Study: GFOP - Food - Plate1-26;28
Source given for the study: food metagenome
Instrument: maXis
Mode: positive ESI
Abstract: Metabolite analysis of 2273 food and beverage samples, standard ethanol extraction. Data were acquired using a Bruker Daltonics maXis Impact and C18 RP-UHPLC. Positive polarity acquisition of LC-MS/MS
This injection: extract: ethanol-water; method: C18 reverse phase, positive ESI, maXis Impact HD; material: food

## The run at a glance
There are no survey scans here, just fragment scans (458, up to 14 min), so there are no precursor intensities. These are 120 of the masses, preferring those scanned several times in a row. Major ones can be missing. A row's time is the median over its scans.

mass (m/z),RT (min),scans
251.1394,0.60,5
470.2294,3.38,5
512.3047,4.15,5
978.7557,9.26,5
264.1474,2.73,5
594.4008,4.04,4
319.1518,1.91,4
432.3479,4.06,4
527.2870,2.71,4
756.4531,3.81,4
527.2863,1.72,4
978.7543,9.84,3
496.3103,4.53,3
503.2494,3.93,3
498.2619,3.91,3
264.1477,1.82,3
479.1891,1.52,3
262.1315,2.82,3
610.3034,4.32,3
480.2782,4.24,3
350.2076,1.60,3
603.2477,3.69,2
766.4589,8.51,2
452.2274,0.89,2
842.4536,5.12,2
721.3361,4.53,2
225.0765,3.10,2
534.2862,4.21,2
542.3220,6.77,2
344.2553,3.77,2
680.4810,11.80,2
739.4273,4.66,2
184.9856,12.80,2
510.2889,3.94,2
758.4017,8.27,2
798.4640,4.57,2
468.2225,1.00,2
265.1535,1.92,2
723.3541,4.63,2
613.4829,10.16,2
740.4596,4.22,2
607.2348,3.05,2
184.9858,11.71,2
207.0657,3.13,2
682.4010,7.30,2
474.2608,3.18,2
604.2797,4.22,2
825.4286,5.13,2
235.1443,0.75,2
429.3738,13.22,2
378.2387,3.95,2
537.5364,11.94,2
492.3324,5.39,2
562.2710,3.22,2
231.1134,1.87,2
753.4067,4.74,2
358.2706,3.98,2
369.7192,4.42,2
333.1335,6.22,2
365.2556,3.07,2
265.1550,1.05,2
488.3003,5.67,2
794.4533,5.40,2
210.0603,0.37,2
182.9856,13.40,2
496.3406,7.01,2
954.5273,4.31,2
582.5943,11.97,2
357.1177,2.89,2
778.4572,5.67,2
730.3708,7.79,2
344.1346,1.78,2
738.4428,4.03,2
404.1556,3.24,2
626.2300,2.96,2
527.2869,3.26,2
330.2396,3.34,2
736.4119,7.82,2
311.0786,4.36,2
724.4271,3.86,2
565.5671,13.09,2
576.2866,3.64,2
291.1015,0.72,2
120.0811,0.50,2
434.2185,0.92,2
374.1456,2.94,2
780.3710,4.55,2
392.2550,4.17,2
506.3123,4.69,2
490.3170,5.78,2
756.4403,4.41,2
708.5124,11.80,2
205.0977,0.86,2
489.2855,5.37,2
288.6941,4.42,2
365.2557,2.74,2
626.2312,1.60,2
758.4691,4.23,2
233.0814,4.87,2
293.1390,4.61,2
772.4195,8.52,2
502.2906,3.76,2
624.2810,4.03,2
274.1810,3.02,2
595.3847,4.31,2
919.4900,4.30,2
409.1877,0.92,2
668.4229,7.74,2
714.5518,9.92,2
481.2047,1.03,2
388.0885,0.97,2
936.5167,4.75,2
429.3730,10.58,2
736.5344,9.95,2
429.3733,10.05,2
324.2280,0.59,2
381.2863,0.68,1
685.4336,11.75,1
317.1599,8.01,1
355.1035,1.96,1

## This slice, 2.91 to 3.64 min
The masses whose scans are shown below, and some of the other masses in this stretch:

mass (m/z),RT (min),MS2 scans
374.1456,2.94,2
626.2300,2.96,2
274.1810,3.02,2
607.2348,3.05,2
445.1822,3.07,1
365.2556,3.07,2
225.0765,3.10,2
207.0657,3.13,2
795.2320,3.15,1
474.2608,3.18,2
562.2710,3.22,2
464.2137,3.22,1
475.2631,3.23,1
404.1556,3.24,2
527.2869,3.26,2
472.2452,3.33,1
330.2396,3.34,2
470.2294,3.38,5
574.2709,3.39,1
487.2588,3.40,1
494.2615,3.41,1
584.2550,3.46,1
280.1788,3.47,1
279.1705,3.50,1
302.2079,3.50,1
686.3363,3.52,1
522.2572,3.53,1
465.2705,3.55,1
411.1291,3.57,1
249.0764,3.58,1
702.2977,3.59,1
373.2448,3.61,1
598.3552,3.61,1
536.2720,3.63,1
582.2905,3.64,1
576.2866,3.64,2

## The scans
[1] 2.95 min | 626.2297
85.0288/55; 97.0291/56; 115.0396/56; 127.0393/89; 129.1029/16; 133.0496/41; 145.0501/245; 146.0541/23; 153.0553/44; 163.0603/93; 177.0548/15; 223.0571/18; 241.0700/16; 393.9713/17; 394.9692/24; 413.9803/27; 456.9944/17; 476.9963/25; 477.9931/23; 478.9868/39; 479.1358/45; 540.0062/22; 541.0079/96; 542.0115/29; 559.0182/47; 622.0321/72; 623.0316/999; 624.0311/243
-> Likely formula C25H36O17 ([M+NH4]+, ion C25H40NO17+). Much of the strong signal is not assigned to this ion.

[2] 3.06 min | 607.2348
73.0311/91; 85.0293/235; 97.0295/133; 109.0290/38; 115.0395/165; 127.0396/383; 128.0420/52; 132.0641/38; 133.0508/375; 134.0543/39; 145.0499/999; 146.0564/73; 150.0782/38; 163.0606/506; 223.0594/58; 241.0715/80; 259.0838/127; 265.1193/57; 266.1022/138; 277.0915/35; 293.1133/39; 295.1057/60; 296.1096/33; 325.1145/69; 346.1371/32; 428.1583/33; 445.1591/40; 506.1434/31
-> Likely formula C25H35NO15 ([M+NH4]+, ion C25H39N2O15+). Likely class: Organooxygen compounds.
Fragment ions:
m/z 85.0293 C4H5O2+
m/z 97.0295 C5H5O2+
m/z 115.0395 C5H7O3+
m/z 127.0396 C6H7O3+
m/z 133.0508 C5H9O4+
m/z 145.0499 C6H9O4+
m/z 163.0606 C6H11O5+
m/z 241.0715 C11H13O6+
m/z 259.0838 C14H13NO4+•
m/z 265.1193 C13H17N2O4+
m/z 266.1022 C13H16NO5+
m/z 325.1145 C12H21O10+

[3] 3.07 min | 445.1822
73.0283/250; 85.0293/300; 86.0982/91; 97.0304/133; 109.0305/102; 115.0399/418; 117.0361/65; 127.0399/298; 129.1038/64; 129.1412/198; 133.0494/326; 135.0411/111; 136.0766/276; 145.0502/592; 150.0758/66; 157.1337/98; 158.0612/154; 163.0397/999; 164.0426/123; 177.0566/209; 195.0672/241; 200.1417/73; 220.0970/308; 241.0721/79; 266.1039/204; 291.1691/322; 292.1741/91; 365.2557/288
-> Likely formula C19H25NO10 ([M+NH4]+, ion C19H29N2O10+).
Fragment ions:
m/z 73.0283 C3H5O2+
m/z 85.0293 C4H5O2+
m/z 115.0399 C5H7O3+
m/z 127.0399 C6H7O3+
m/z 133.0494 C5H9O4+
m/z 135.0411 C3H7N2O4+
m/z 136.0766 C8H10NO+
m/z 145.0502 C6H9O4+
m/z 150.0758 C5H12NO4+
m/z 157.1337 C8H17N2O+
m/z 158.0612 C10H8NO+
m/z 163.0397 C9H7O3+
m/z 220.0970 C12H14NO3+
m/z 241.0721 C11H13O6+
m/z 266.1039 C13H16NO5+
Possible structures for C19H25NO10 [M+NH4]+ (probability):
39% Vicianin, N#CC(OC1OC(COC2OCC(O)C(O)C2O)C(O)C(O)C1O)c1ccccc1
9% OCC1(O)COC(OCC2OC(Oc3c[nH]c4ccccc34)C(O)C(O)C2O)C1O
4% N#CC(OC1OC(CO)C(O)C(O)C1OC1OCC(O)(CO)C1O)c1ccccc1
48% not listed

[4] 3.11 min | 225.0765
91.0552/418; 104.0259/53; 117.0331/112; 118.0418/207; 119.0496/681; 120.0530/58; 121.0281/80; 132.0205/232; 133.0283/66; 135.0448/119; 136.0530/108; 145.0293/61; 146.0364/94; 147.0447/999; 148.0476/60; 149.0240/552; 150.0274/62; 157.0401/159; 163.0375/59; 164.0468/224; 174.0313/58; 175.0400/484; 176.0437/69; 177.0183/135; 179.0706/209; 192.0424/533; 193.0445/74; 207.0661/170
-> [M+H]+ of Sinapic acid (C11H12O5); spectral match. COc1cc(C=CC(=O)O)cc(OC)c1O.
Fragment ions:
m/z 91.0552 C7H7+ benzyl/tropylium
m/z 117.0331 C8H5O+
m/z 118.0418 C8H6O+•
m/z 119.0496 C8H7O+
m/z 121.0281 C7H5O2+
m/z 135.0448 C8H7O2+ loss of C3H6O3
m/z 145.0293 C9H5O2+
m/z 147.0447 C9H7O2+ coumaroyl acylium
m/z 149.0240 C8H5O3+ loss of C3H8O2
m/z 164.0468 C9H8O3+•
m/z 175.0400 C10H7O3+
m/z 177.0183 C9H5O4+
m/z 179.0706 C10H11O3+ loss of CH2O2
m/z 192.0424 C10H8O4+•
m/z 207.0661 C11H11O4+ loss of H2O

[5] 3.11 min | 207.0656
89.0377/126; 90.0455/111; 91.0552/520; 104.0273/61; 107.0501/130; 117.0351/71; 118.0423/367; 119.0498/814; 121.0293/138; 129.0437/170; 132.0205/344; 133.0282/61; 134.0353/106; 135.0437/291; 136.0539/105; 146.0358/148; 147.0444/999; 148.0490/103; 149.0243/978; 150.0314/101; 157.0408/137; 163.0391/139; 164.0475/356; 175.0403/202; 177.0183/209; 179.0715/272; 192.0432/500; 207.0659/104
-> Comes out with scan 4, and together they fit one molecule, C11H12O5, as [M+H]+ there and [M+H-H2O]+ here. So this ion is probably C11H11O4+.
Fragment ions:
m/z 91.0552 C7H7+
m/z 107.0501 C7H7O+
m/z 118.0423 C8H6O+•
m/z 119.0498 C8H7O+ loss of C3H4O3
m/z 121.0293 C7H5O2+ loss of C4H6O2
m/z 133.0282 C8H5O2+ loss of C3H6O2
m/z 135.0437 C8H7O2+ loss of C3H4O2
m/z 147.0444 C9H7O2+ loss of C2H4O2
m/z 149.0243 C8H5O3+ loss of C3H6O
m/z 150.0314 C8H6O3+•
m/z 163.0391 C9H7O3+ loss of C2H4O
m/z 164.0475 C9H8O3+•
m/z 175.0403 C10H7O3+ loss of CH4O
m/z 177.0183 C9H5O4+ loss of C2H6
m/z 179.0715 C10H11O3+ loss of CO
m/z 192.0432 C10H8O4+•
m/z 207.0659 precursor

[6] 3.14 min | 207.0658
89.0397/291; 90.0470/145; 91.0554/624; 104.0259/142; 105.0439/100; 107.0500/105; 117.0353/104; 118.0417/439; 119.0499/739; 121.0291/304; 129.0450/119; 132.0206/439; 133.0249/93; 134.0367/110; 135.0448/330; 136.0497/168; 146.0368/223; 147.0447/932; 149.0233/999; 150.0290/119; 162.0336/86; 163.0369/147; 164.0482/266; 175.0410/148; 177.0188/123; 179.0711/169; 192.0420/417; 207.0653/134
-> Elutes with scan 4, and together they fit one molecule, C11H12O5, as [M+H]+ there and [M+H-H2O]+ here. The ion is then C11H11O4+.
Fragment ions:
m/z 89.0397 C7H5+
m/z 90.0470 C7H6+•
m/z 91.0554 C7H7+
m/z 104.0259 C7H4O+•
m/z 107.0500 C7H7O+
m/z 118.0417 C8H6O+•
m/z 119.0499 C8H7O+ loss of C3H4O3
m/z 121.0291 C7H5O2+ loss of C4H6O2
m/z 134.0367 C8H6O2+•
m/z 135.0448 C8H7O2+ loss of C3H4O2
m/z 146.0368 C9H6O2+•
m/z 147.0447 C9H7O2+ loss of C2H4O2
m/z 149.0233 C8H5O3+ loss of C3H6O
m/z 164.0482 C9H8O3+•
m/z 177.0188 C9H5O4+ loss of C2H6
m/z 179.0711 C10H11O3+ loss of CO
m/z 192.0420 C10H8O4+•
m/z 207.0653 precursor

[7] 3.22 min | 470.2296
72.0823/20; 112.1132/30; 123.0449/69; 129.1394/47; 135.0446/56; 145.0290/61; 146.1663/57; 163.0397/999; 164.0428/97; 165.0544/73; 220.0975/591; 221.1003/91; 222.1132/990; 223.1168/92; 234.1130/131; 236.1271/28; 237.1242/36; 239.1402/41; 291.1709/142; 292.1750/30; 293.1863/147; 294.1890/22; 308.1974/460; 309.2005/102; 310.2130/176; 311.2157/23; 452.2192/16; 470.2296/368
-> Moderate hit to Di-caffeoyl-spermidine, O=C(C=Cc1ccc(O)c(O)c1)NCCCNCCCCNC(=O)C=Cc1ccc(O)c(O)c1; C25H31N3O6 as [M+H]+. The formula is firmer than the structure.
Fragment ions:
m/z 129.1394 C7H17N2+
m/z 146.1663 C7H20N3+
m/z 163.0397 C9H7O3+
m/z 220.0975 C12H14NO3+
m/z 234.1130 C13H16NO3+
m/z 291.1709 C16H23N2O3+
m/z 308.1974 C16H26N3O3+
m/z 470.2296 precursor

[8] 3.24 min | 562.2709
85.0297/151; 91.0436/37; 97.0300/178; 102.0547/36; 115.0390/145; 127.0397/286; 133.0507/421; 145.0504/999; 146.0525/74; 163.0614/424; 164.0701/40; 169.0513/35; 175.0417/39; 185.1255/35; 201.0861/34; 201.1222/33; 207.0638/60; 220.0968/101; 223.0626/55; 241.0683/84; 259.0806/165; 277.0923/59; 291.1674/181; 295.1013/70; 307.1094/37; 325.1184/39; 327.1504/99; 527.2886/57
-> Likely formula C22H40O15 ([M+NH4]+, ion C22H44NO15+).
Fragment ions:
m/z 85.0297 C4H5O2+
m/z 115.0390 C5H7O3+
m/z 127.0397 C6H7O3+
m/z 133.0507 C5H9O4+
m/z 145.0504 C6H9O4+
m/z 163.0614 C6H11O5+
m/z 220.0968 C12H14NO3+
m/z 277.0923 C11H17O8+

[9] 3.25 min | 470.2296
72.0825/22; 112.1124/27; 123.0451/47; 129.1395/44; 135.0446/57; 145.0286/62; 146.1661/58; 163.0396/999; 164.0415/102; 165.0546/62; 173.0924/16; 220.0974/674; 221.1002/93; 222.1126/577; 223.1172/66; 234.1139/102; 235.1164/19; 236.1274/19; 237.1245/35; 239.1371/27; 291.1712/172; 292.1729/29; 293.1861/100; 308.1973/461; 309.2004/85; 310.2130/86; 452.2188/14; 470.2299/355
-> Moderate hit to Di-caffeoyl-spermidine, Oc1cc(C=CC(=O)NCCCCNCCCNC(=O)C=Cc2ccc(O)c(O)c2)ccc1O; C25H31N3O6 as [M+H]+. The formula is firmer than the structure.
Fragment ions:
m/z 129.1395 C7H17N2+
m/z 146.1661 C7H20N3+
m/z 163.0396 C9H7O3+
m/z 220.0974 C12H14NO3+
m/z 234.1139 C13H16NO3+
m/z 291.1712 C16H23N2O3+
m/z 308.1973 C16H26N3O3+
m/z 470.2299 precursor

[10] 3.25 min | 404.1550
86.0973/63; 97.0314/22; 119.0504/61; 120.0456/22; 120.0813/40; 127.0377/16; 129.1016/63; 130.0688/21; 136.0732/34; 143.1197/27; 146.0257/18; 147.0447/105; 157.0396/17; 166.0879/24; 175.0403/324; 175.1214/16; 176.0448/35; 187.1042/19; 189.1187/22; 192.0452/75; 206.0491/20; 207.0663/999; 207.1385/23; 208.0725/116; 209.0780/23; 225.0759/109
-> Sinapoylhexoside, COc1cc(C=CC(=O)OC2OC(CO)C(O)C(O)C2O)cc(OC)c1O or a close isomer (C17H22O10, [M+NH4]+).
Fragment ions:
m/z 119.0504 C8H7O+
m/z 147.0447 C9H7O2+
m/z 175.0403 C10H7O3+
m/z 207.0663 C11H11O4+
m/z 225.0759 C11H13O5+
Possible structures for C17H22O10 [M+NH4]+ (probability):
36% Sinapoylhexoside, COc1cc(C=CC(=O)OC2OC(CO)C(O)C(O)C2O)cc(OC)c1O
13% Sinapic acid O-glucoside, COc1cc(C=CC(=O)O)cc(OC)c1OC1OC(CO)C(O)C(O)C1O
51% not listed

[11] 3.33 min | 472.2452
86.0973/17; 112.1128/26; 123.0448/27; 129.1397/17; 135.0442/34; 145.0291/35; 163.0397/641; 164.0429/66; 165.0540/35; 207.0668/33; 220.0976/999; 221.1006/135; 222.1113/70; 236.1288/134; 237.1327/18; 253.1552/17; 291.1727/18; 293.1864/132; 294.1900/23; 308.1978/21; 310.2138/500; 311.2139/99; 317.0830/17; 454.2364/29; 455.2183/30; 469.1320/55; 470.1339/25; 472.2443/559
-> Tentatively O=C(C=Cc1ccc(O)c(O)c1)NCCCNCCCCNC(=O)CCc1ccc(O)c(O)c1 (C25H33N3O6, [M+H]+). Likely class: Phenols.
Fragment ions:
m/z 163.0397 C9H7O3+
m/z 220.0976 C12H14NO3+
m/z 236.1288 C13H18NO3+
m/z 293.1864 C16H25N2O3+
m/z 310.2138 C16H28N3O3+
m/z 311.2139 C20H27N2O+
m/z 472.2443 precursor
Possible structures for C25H33N3O6 [M+H]+ (probability):
64% O=C(C=Cc1ccc(O)c(O)c1)NCCCNCCCCNC(=O)CCc1ccc(O)c(O)c1
36% not listed

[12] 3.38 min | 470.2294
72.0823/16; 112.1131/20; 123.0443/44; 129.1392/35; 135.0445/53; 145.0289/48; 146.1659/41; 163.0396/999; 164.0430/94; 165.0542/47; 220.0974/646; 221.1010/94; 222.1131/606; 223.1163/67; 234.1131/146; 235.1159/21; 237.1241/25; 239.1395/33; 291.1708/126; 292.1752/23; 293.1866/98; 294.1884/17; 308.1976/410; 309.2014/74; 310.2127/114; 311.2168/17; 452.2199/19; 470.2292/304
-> Formula C25H31N3O6, ion [M+H]+. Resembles Di-caffeoyl-spermidine (O=C(C=Cc1ccc(O)c(O)c1)NCCCCNCCCNC(=O)C=Cc1ccc(O)c(O)c1) but not peak for peak; possibly an isomer.
Fragment ions:
m/z 129.1392 C7H17N2+
m/z 146.1659 C7H20N3+
m/z 163.0396 C9H7O3+
m/z 220.0974 C12H14NO3+
m/z 234.1131 C13H16NO3+
m/z 291.1708 C16H23N2O3+
m/z 308.1976 C16H26N3O3+
m/z 470.2292 precursor

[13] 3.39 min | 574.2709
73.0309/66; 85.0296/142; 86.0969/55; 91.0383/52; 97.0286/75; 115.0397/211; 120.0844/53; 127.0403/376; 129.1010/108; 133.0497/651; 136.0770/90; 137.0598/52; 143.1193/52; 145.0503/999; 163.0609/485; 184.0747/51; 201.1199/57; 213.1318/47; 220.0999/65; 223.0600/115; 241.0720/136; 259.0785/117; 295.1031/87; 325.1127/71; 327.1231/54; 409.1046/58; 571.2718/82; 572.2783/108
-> Likely formula C23H40O15 ([M+NH4]+, ion C23H44NO15+).
Fragment ions:
m/z 85.0296 C4H5O2+
m/z 97.0286 C5H5O2+
m/z 115.0397 C5H7O3+
m/z 127.0403 C6H7O3+
m/z 133.0497 C5H9O4+
m/z 137.0598 C8H9O2+
m/z 145.0503 C6H9O4+
m/z 163.0609 C6H11O5+
m/z 223.0600 C11H11O5+
m/z 241.0720 C11H13O6+
m/z 295.1031 C11H19O9+
m/z 325.1127 C12H21O10+
Possible structures for C23H40O15 [M+NH4]+ (probability):
10% CCC=CCCOC1OC(CO)C(O)C(OC2OC(CO)C(O)C(O)C2O)C1OC1OCC(O)C(O)C1O
7% CCC=CCCOC1OC(COC2OCC(O)C(O)C2O)C(O)C(O)C1OC1OC(CO)C(O)C(O)C1O
83% not listed

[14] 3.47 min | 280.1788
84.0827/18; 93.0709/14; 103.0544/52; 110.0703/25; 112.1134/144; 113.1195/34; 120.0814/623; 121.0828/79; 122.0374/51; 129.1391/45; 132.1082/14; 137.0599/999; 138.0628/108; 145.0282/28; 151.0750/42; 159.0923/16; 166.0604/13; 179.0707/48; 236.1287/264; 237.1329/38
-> Low-mass fragments fit 120.0814 C8H10N+, 103.0544 C8H7+. Possible markers: 120.0814 (phenylalanine immonium). No formula scored well. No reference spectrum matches.

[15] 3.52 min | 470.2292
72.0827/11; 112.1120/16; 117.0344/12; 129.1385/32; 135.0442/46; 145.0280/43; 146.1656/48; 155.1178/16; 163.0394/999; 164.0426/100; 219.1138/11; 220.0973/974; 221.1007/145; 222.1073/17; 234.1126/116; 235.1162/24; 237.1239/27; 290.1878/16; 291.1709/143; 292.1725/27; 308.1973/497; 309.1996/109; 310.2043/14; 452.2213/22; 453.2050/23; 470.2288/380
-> Di-caffeoyl-spermidine, C25H31N3O6, [M+H]+, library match (level 2). SMILES O=C(C=Cc1ccc(O)c(O)c1)NCCCCNCCCNC(=O)C=Cc1ccc(O)c(O)c1.
Fragment ions:
m/z 129.1385 C7H17N2+
m/z 146.1656 C7H20N3+
m/z 163.0394 C9H7O3+ caffeoyl acylium
m/z 220.0973 C12H14NO3+ (*CCCNC(=O)C=Cc1ccc(O)c(O)c1)
m/z 234.1126 C13H16NO3+ (*CCCCNC(=O)C=Cc1ccc(O)c(O)c1)
m/z 291.1709 C16H23N2O3+
m/z 308.1973 C16H26N3O3+
m/z 470.2288 precursor

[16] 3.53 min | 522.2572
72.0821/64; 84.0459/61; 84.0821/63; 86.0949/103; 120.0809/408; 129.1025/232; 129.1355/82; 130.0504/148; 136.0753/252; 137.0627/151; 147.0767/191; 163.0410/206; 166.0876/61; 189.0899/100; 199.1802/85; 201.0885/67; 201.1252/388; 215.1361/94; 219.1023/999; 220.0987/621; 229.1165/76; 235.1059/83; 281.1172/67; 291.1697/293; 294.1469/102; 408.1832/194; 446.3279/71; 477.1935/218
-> Low-mass fragments fit 166.0876 C9H12NO2+, 147.0767 C5H11N2O3+, 130.0504 C5H8NO3+, 120.0809 C8H10N+. Possible markers: 120.0809 (phenylalanine immonium). No formula scored well. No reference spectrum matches.

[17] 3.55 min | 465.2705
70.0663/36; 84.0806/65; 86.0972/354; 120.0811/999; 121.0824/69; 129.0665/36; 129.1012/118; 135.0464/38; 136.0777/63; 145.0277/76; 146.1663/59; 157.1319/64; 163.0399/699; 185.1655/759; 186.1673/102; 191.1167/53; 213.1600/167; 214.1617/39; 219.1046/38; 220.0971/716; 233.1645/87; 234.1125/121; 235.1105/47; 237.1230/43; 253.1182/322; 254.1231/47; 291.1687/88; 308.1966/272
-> Low-mass fragments fit 146.1663 C7H20N3+, 120.0811 C8H10N+, 86.0972 C5H12N+, 84.0806 C5H10N+. Possible markers: 120.0811 (phenylalanine immonium), 86.0972 (leucine or isoleucine immonium). No formula scored well. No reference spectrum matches.

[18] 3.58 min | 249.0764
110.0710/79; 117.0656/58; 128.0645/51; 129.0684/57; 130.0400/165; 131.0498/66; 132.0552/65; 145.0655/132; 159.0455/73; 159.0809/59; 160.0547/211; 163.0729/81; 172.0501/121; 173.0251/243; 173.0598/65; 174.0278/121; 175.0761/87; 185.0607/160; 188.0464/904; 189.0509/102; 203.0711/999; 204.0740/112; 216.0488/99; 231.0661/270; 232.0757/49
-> Tentative composition C13H13O5+. This ion alone may not settle the call.

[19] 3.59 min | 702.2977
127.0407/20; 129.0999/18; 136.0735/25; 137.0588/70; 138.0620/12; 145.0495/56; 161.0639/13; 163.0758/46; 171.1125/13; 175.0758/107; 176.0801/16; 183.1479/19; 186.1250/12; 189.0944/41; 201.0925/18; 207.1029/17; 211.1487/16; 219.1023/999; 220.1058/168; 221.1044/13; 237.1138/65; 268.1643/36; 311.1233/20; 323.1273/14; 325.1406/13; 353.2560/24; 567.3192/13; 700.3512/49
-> [M+NH4]+ of C32H44O16; a weak lead is COc1cc(C2c3cc(O)c(OC)cc3CC(CO)C2COC2OC(CO)C(O)C(O)C2OC2OC(CO)C(O)C(O)C2O)ccc1O or something close to it. Likely class: Lignan glycosides.
Fragment ions:
m/z 145.0495 C6H9O4+
m/z 163.0758 C10H11O2+
m/z 175.0758 C11H11O2+
m/z 219.1023 C13H15O3+
m/z 237.1138 C13H17O4+
Possible structures for C32H44O16 [M+NH4]+ (probability):
12% COc1cc(C2c3cc(O)c(OC)cc3CC(CO)C2COC2OC(CO)C(O)C(O)C2OC2OC(CO)C(O)C(O)C2O)ccc1O
8% Clemastanin B, COc1cc(CC2COC(c3ccc(OC4OC(CO)C(O)C(O)C4O)c(OC)c3)C2CO)ccc1OC1OC(CO)C(O)C(O)C1O
80% not listed

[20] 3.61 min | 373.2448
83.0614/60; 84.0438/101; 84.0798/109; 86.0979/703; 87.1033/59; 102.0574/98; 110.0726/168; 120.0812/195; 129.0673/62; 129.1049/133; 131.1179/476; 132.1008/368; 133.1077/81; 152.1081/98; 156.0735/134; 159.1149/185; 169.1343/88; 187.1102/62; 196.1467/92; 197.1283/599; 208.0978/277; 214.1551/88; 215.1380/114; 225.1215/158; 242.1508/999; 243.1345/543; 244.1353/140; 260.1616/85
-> [M+H]+ of C17H32N4O5; a weak lead is Gln-Leu-Ile, CCC(C)C(NC(=O)C(CC(C)C)NC(=O)C(N)CCC(N)=O)C(=O)O or something close to it.
Fragment ions:
m/z 83.0614 C4H7N2+
m/z 84.0438 C4H6NO+
m/z 120.0812 C8H10N+
m/z 129.0673 C5H9N2O2+
m/z 131.1179 C6H15N2O+
m/z 152.1081 C9H14NO+
m/z 169.1343 C9H17N2O+
m/z 197.1283 C10H17N2O2+
m/z 214.1551 C10H20N3O2+
m/z 242.1508 C11H20N3O3+
m/z 243.1345 C11H19N2O4+
m/z 260.1616 C11H22N3O4+

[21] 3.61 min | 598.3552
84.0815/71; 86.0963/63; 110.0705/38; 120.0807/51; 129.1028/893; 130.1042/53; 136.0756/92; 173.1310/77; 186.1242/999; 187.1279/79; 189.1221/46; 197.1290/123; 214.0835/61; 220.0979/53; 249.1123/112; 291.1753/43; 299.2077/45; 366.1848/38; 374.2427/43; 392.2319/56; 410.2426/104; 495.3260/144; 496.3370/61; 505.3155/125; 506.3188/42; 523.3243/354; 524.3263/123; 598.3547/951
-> Likely formula C27H47N7O8 ([M+H]+, ion C27H48N7O8+).
Fragment ions:
m/z 84.0815 C5H10N+
m/z 86.0963 C5H12N+
m/z 120.0807 C8H10N+
m/z 129.1028 C6H13N2O+
m/z 136.0756 C8H10NO+
m/z 186.1242 C8H16N3O2+
m/z 197.1290 C10H17N2O2+
m/z 220.0979 C12H14NO3+
m/z 249.1123 C14H17O4+
m/z 291.1753 C21H23O+
m/z 392.2319 C19H30N5O4+
m/z 410.2426 C19H32N5O5+
m/z 505.3155 C25H41N6O5+ loss of C2H7NO3
m/z 523.3243 C25H43N6O6+ loss of C2H5NO2
m/z 598.3547 precursor

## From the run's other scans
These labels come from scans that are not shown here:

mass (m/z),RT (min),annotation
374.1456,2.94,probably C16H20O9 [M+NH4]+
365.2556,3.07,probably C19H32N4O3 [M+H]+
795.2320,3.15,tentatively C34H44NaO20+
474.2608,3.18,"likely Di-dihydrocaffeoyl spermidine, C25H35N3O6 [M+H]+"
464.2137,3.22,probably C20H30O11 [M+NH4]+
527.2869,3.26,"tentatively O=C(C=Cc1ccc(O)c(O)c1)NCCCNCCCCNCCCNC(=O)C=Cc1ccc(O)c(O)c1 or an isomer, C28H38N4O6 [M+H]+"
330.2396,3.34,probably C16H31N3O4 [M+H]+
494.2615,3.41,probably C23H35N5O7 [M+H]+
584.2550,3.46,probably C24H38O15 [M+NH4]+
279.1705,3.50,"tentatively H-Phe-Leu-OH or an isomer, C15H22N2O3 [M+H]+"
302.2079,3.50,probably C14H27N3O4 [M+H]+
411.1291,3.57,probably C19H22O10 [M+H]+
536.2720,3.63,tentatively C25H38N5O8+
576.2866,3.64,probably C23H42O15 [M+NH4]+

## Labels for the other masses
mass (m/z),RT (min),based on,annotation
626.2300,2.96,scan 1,probably C25H36O17 [M+NH4]+ (the spectrum may be mixed)
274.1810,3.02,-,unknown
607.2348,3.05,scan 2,probably C25H35NO15 [M+NH4]+
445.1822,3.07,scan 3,probably C19H25NO10 [M+NH4]+
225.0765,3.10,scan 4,"putatively Sinapic acid, C11H12O5 [M+H]+"
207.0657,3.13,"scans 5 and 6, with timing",probably [M+H-H2O]+ of the molecule that gives 225.0765 (putatively Sinapic acid)
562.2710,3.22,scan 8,probably C22H40O15 [M+NH4]+
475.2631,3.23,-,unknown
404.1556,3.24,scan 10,"Sinapoylhexoside or an isomer, C17H22O10 [M+NH4]+"
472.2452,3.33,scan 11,"tentatively O=C(C=Cc1ccc(O)c(O)c1)NCCCNCCCCNC(=O)CCc1ccc(O)c(O)c1, C25H33N3O6 [M+H]+"
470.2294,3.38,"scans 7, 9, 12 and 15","putatively Di-caffeoyl-spermidine, C25H31N3O6 [M+H]+"
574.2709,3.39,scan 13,probably C23H40O15 [M+NH4]+
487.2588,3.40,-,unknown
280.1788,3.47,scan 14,unknown
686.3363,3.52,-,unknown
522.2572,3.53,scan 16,unknown
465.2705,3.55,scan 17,unknown
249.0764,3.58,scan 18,tentatively C13H13O5+
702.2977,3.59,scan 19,"tentatively COc1cc(C2c3cc(O)c(OC)cc3CC(CO)C2COC2OC(CO)C(O)C(O)C2OC2OC(CO)C(O)C(O)C2O)ccc1O or an isomer, C32H44O16 [M+NH4]+"
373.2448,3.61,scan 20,"tentatively Gln-Leu-Ile or an isomer, C17H32N4O5 [M+H]+"
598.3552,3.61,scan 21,probably C27H47N7O8 [M+H]+
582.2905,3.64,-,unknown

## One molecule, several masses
- At 3.10 min, 2 masses probably come from one molecule, putatively Sinapic acid (C11H12O5): 225.0765 [M+H]+ and 207.0657 [M+H-H2O]+.